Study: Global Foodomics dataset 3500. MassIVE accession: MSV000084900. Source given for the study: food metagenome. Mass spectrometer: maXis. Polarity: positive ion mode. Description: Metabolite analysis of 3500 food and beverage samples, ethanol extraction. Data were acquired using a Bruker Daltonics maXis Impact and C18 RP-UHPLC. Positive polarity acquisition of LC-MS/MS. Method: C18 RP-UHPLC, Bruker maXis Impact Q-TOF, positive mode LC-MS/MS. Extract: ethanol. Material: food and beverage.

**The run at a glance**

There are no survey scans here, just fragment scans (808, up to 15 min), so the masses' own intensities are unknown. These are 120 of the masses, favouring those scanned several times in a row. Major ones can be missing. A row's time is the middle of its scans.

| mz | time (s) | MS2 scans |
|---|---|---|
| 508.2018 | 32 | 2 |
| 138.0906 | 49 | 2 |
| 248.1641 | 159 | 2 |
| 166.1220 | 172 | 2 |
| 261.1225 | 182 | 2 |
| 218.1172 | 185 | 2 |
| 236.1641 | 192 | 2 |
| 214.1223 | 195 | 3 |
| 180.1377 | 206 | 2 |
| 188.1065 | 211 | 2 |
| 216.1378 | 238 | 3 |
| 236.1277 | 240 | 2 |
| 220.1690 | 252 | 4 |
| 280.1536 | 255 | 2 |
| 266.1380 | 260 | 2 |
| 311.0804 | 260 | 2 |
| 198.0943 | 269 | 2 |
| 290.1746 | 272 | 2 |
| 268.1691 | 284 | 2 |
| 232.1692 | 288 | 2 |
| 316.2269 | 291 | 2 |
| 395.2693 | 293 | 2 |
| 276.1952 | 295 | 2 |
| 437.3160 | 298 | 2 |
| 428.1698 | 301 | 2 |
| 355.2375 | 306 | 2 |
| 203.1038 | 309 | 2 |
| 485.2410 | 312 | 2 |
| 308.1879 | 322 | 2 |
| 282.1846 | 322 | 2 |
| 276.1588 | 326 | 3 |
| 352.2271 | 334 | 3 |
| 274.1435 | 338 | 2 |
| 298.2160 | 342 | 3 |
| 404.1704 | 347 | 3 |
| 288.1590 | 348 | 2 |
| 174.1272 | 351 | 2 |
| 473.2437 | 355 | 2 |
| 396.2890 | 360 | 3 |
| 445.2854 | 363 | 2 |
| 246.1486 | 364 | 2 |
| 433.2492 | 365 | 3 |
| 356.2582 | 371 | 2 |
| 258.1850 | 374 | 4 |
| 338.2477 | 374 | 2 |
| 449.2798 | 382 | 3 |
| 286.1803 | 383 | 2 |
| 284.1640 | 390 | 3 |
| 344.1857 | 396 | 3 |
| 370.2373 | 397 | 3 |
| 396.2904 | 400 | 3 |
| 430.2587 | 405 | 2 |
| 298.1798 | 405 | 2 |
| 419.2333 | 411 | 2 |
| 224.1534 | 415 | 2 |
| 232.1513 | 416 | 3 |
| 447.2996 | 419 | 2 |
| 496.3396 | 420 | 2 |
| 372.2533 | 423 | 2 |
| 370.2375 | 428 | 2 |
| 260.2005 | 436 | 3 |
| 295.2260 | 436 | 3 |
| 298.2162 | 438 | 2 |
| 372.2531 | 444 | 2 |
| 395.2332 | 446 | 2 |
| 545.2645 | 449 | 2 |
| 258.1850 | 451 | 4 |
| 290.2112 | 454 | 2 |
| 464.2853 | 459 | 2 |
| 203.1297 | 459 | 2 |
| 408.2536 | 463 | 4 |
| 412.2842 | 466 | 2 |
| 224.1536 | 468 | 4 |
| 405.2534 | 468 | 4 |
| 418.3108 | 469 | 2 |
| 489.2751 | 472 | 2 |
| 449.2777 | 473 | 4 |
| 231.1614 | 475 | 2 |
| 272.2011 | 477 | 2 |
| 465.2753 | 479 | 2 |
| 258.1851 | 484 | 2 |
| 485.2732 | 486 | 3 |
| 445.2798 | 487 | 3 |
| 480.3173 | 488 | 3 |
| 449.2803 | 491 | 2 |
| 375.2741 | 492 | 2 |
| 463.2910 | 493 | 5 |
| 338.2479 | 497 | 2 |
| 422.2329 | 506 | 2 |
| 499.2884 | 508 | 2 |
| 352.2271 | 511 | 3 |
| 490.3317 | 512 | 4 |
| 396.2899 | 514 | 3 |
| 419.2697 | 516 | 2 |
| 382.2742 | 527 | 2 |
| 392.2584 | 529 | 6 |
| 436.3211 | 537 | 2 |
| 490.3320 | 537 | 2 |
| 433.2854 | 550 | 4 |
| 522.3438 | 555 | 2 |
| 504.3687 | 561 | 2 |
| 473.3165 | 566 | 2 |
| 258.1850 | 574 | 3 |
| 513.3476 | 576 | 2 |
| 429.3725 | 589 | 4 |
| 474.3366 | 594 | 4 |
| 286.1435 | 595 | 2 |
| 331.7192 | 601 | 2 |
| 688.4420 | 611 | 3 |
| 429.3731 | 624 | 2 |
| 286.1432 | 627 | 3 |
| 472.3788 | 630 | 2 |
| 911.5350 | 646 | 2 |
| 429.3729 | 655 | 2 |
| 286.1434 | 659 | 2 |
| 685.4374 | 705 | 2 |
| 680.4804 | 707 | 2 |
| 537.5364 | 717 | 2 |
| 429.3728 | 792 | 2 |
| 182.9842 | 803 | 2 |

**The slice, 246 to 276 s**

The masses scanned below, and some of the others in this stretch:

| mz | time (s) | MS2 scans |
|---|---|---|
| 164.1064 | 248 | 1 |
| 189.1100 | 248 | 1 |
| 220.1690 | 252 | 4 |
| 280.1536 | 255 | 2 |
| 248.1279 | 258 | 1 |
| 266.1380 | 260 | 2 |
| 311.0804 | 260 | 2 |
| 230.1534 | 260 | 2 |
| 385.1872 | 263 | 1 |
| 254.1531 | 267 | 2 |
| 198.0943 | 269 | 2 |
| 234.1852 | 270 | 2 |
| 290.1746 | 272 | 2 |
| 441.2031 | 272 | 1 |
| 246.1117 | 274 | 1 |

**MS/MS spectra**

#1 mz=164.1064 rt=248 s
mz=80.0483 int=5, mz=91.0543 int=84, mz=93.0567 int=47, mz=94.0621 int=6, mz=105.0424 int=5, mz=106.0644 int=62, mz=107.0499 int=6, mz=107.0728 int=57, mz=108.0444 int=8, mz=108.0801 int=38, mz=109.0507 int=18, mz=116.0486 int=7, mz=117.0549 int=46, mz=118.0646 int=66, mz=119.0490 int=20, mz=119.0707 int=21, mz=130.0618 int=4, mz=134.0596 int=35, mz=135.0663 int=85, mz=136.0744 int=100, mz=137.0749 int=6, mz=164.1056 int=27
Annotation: Ion formula C10H14NO+; adduct and structure open. Possibly formed in the source.
Assigned peaks:
  164.1056 precursor
  136.0744 C8H10NO+
  134.0596 C8H8NO+
  119.0490 C8H7O+
  118.0646 C8H8N+
  116.0486 C8H6N+
  108.0801 C7H10N+
  108.0444 C6H6NO+
  107.0499 C7H7O+
  106.0644 C7H8N+
  91.0543 C7H7+
  80.0483 C5H6N+

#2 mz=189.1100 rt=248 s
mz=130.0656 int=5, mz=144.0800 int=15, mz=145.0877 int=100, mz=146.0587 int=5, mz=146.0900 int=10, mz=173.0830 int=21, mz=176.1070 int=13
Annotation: C12H14NO+; most likely C12H13NO as [M+H]+. No structure assigned. What was isolated is the M+1 isotope of that ion.

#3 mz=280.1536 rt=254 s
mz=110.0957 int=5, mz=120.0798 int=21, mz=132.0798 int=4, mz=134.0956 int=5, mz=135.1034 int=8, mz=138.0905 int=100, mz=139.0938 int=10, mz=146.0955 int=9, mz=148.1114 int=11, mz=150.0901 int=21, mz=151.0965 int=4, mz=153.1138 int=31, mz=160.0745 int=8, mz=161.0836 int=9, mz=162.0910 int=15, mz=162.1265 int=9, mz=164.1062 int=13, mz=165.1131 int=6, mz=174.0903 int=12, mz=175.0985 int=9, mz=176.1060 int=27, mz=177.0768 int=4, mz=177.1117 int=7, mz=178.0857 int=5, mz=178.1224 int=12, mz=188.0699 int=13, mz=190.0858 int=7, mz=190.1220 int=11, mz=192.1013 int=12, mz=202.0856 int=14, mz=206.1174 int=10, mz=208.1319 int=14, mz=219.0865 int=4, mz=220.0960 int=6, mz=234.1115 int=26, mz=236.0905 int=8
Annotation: Ion formula C15H22NO4+; adduct and structure open.
Assigned peaks:
  236.0905 C12H14NO4+
  234.1115 C13H16NO3+
  220.0960 C12H14NO3+
  208.1319 C12H18NO2+
  206.1174 C12H16NO2+
  202.0856 C12H12NO2+
  192.1013 C11H14NO2+
  190.1220 C12H16NO+
  190.0858 C11H12NO2+
  178.1224 C11H16NO+
  178.0857 C10H12NO2+
  176.1060 C11H14NO+
  174.0903 C11H12NO+
  164.1062 C10H14NO+
  162.1265 C11H16N+
  162.0910 C10H12NO+
  160.0745 C10H10NO+
  151.0965 C6H15O4+
  150.0901 C9H12NO+
  148.1114 C10H14N+
  146.0955 C10H12N+
  138.0905 C8H12NO+
  134.0956 C9H12N+
  132.0798 C9H10N+
  120.0798 C8H10N+
  110.0957 C7H12N+

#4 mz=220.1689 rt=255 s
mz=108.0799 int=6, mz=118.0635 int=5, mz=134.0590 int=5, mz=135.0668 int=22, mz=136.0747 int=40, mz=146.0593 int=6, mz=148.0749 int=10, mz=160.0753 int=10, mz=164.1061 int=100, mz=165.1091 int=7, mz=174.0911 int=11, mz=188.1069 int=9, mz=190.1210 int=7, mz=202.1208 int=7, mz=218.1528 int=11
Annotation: Tentatively 6-Ethoxy-2,3,4-trimethyl-1,2,3,4-tetrahydroquinoline, CCOc1ccc2c(c1)C(C)CC(C)(C)N2 or a related isomer (C14H21NO, [M+H]+). Likely class: Quinolines and derivatives.
Chance of each structure for C14H21NO [M+H]+:
  6-Ethoxy-2,3,4-trimethyl-1,2,3,4-tetrahydroquinoline, CCOc1ccc2c(c1)C(C)CC(C)(C)N2 37%
  1-ethyl-2,2,4-trimethyl-3,4-dihydroquinolin-7-ol, CCN1c2cc(O)ccc2C(C)CC1(C)C 3%
  8-ethoxy-2,2,4-trimethyl-3,4-dihydro-1H-quinoline, CCOc1cccc2c1NC(C)(C)CC2C 3%
  not listed 57%
Assigned peaks:
  190.1210 C12H16NO+
  164.1061 C10H14NO+
  148.0749 C9H10NO+
  136.0747 C8H10NO+
  134.0590 C8H8NO+
  118.0635 C8H8N+
  108.0799 C7H10N+

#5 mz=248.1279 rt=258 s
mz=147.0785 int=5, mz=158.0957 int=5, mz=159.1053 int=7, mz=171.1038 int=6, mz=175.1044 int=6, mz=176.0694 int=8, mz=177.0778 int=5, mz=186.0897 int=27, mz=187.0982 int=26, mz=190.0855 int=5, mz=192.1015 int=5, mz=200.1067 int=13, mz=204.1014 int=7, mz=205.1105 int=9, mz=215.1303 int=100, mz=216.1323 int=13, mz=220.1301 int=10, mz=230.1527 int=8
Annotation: Ion formula probably C14H18NO3+.

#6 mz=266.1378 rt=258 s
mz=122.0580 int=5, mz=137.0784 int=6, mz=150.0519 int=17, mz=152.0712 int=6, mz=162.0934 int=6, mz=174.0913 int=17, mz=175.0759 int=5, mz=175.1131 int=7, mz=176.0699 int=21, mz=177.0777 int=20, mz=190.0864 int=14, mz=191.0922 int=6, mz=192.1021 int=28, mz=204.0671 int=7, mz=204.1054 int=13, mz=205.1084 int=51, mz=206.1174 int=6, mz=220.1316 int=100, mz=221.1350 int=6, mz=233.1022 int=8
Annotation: Ion formula C14H20NO4+; adduct and structure open.
Assigned peaks:
  220.1316 C13H18NO2+
  206.1174 C12H16NO2+
  192.1021 C11H14NO2+
  190.0864 C11H12NO2+
  176.0699 C10H10NO2+
  175.0759 C11H11O2+
  174.0913 C11H12NO+
  152.0712 C8H10NO2+

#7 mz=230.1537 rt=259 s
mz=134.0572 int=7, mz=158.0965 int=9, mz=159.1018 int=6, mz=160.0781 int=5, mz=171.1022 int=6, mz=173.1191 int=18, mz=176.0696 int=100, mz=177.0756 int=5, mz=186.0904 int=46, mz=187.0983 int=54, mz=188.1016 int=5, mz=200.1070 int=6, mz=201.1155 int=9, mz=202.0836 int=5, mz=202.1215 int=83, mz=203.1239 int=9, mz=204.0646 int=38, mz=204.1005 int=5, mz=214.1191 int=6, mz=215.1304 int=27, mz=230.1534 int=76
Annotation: Ion formula C15H20NO+; adduct and structure open.
Assigned peaks:
  230.1534 precursor
  200.1070 C13H14NO+
  186.0904 C12H12NO+
  158.0965 C11H12N+

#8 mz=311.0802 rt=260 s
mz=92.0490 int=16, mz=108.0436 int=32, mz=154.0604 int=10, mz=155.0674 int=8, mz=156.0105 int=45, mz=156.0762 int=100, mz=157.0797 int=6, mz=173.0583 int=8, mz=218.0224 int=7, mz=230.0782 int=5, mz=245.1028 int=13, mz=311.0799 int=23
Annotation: Likely Sulfadimethoxine, COc1cc(NS(=O)(=O)c2ccc(N)cc2)nc(OC)n1 (C12H14N4O4S, [M+H]+). Likely class: Benzene and substituted derivatives.
Chance of each structure for C12H14N4O4S [M+H]+:
  Sulfadimethoxine, COc1cc(NS(=O)(=O)c2ccc(N)cc2)nc(OC)n1 79%
  sulphamoprine, COc1cc(OC)nc(NS(=O)(=O)c2ccc(N)cc2)n1 9%
  Sulfadoxine, COc1ncnc(NS(=O)(=O)c2ccc(N)cc2)c1OC 5%
  not listed 7%
Assigned peaks:
  311.0799 precursor
  245.1028 C12H13N4O2+
  218.0224 C6H8N3O4S+ from *S(=O)(=O)Nc1cc(OC)nc(OC)n1
  156.0762 C6H10N3O2+ from *Nc1cc(OC)nc(OC)n1
  156.0105 C6H6NO2S+ from *S(=O)(=O)c1ccc(N)cc1
  154.0604 C6H8N3O2+ from *Nc1cc(OC)nc(OC)n1
  108.0436 C6H6NO+
  92.0490 C6H6N+ from *c1ccc(N)cc1

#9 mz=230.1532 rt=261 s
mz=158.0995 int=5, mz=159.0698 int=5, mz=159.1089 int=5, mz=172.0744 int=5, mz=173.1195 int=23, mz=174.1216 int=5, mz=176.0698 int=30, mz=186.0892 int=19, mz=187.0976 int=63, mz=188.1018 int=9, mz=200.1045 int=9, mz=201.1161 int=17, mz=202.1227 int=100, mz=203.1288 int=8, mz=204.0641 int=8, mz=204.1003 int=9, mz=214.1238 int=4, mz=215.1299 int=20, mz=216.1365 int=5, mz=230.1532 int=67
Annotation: Ion formula C15H20NO+; adduct and structure open.
Assigned peaks:
  230.1532 precursor
  216.1365 C14H18NO+
  200.1045 C13H14NO+
  186.0892 C12H12NO+
  172.0744 C11H10NO+

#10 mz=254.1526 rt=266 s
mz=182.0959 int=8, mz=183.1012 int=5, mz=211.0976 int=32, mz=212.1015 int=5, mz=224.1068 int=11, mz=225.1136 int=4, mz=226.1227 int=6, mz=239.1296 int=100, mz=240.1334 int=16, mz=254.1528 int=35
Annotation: C17H20NO+; most likely C17H19NO as [M+H]+. No structure assigned.
Assigned peaks:
  254.1528 precursor
  226.1227 C15H16NO+
  224.1068 C15H14NO+
  182.0959 C13H12N+

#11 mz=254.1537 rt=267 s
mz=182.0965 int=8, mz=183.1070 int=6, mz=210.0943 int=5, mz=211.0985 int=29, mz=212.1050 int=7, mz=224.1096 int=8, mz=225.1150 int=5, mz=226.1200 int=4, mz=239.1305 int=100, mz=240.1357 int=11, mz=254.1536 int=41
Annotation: C17H20NO+; most likely C17H19NO as [M+H]+. No structure assigned.
Assigned peaks:
  254.1536 precursor
  226.1200 C15H16NO+
  212.1050 C14H14NO+
  182.0965 C13H12N+

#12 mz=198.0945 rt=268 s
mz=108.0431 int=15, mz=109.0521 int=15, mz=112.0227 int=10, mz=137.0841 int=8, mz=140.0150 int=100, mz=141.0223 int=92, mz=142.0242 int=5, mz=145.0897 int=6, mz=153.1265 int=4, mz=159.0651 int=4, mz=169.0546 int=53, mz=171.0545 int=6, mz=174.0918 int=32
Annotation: C10H16NOS+; most likely C10H15NOS as [M+H]+. No structure assigned.
Chance of each structure for C10H15NOS [M+H]+:
  4-ethoxy-2-ethylsulfanylaniline, CCOc1ccc(N)c(SCC)c1 18%
  2-ethoxy-4-ethylsulfanylaniline, CCOc1cc(SCC)ccc1N 8%
  not listed 74%
Assigned peaks:
  140.0150 C6H6NOS+
  108.0431 C6H6NO+

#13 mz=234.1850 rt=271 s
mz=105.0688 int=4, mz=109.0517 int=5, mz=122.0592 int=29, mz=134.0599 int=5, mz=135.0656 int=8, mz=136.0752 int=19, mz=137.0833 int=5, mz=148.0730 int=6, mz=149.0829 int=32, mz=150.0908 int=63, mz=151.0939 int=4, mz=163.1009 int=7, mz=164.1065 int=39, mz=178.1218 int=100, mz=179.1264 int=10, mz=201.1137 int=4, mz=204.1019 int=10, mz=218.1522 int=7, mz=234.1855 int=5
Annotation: C15H24NO+; most likely C15H23NO as [M+H]+. No structure assigned.
Assigned peaks:
  234.1855 precursor
  218.1522 C14H20NO+
  178.1218 C11H16NO+
  164.1065 C10H14NO+
  150.0908 C9H12NO+
  136.0752 C8H10NO+
  134.0599 C8H8NO+
  122.0592 C7H8NO+
  105.0688 C8H9+

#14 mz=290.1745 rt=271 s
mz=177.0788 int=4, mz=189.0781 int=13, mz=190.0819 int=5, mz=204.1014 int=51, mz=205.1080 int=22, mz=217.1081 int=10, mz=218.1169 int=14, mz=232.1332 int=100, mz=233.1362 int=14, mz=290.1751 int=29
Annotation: Ion formula C17H24NO3+; adduct and structure open.
Assigned peaks:
  290.1751 precursor
  232.1332 C14H18NO2+
  218.1169 C13H16NO2+
  204.1014 C12H14NO2+

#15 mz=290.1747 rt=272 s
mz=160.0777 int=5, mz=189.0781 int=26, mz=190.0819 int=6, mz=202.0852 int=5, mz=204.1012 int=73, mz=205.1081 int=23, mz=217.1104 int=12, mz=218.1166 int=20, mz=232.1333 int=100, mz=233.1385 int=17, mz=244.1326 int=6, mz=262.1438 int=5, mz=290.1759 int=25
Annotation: Ion formula C17H24NO3+; adduct and structure open.
Assigned peaks:
  290.1759 precursor
  262.1438 C15H20NO3+
  244.1326 C15H18NO2+
  232.1333 C14H18NO2+
  218.1166 C13H16NO2+
  204.1012 C12H14NO2+
  202.0852 C12H12NO2+

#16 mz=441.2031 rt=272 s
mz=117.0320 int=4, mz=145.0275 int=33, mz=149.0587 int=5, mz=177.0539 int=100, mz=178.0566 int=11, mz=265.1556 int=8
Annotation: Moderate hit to Diferuloyl putrescine, COc1cc(C=CC(=O)NCCCCNC(=O)C=Cc2ccc(O)c(OC)c2)ccc1O; C24H28N2O6 as [M+H]+. The formula is firmer than the structure. Belongs to Benzenoids > Phenols.
Assigned peaks:
  177.0539 C10H9O3+
  149.0587 C9H9O2+
  145.0275 C9H5O2+
  117.0320 C8H5O+

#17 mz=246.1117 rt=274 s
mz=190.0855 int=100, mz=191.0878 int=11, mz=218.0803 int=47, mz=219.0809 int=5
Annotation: Ion formula C14H16NO3+; adduct and structure open.
Assigned peaks:
  218.0803 C12H12NO3+
  190.0855 C11H12NO2+

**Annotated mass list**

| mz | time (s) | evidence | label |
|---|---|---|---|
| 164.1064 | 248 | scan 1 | C10H14NO+ |
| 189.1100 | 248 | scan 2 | perhaps an isotope peak of C12H14NO+ |
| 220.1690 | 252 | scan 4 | tentatively 6-Ethoxy-2,3,4-trimethyl-1,2,3,4-tetrahydroquinoline or an isomer, C14H21NO [M+H]+, usually a lab contaminant |
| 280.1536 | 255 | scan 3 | C15H22NO4+ |
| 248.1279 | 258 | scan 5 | tentatively C14H18NO3+ |
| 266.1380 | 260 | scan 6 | C14H20NO4+ |
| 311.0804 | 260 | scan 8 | likely Sulfadimethoxine, C12H14N4O4S [M+H]+, often an added standard |
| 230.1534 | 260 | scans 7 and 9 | C15H20NO+ |
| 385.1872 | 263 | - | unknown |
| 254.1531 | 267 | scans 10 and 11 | probably C17H19NO [M+H]+ |
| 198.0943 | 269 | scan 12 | probably C10H15NOS [M+H]+ |
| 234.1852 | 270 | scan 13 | probably C15H23NO [M+H]+ |
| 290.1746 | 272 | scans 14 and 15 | C17H24NO3+ |
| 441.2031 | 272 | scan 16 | tentatively Diferuloyl putrescine or an isomer, C24H28N2O6 [M+H]+ |
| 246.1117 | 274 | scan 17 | C14H16NO3+ |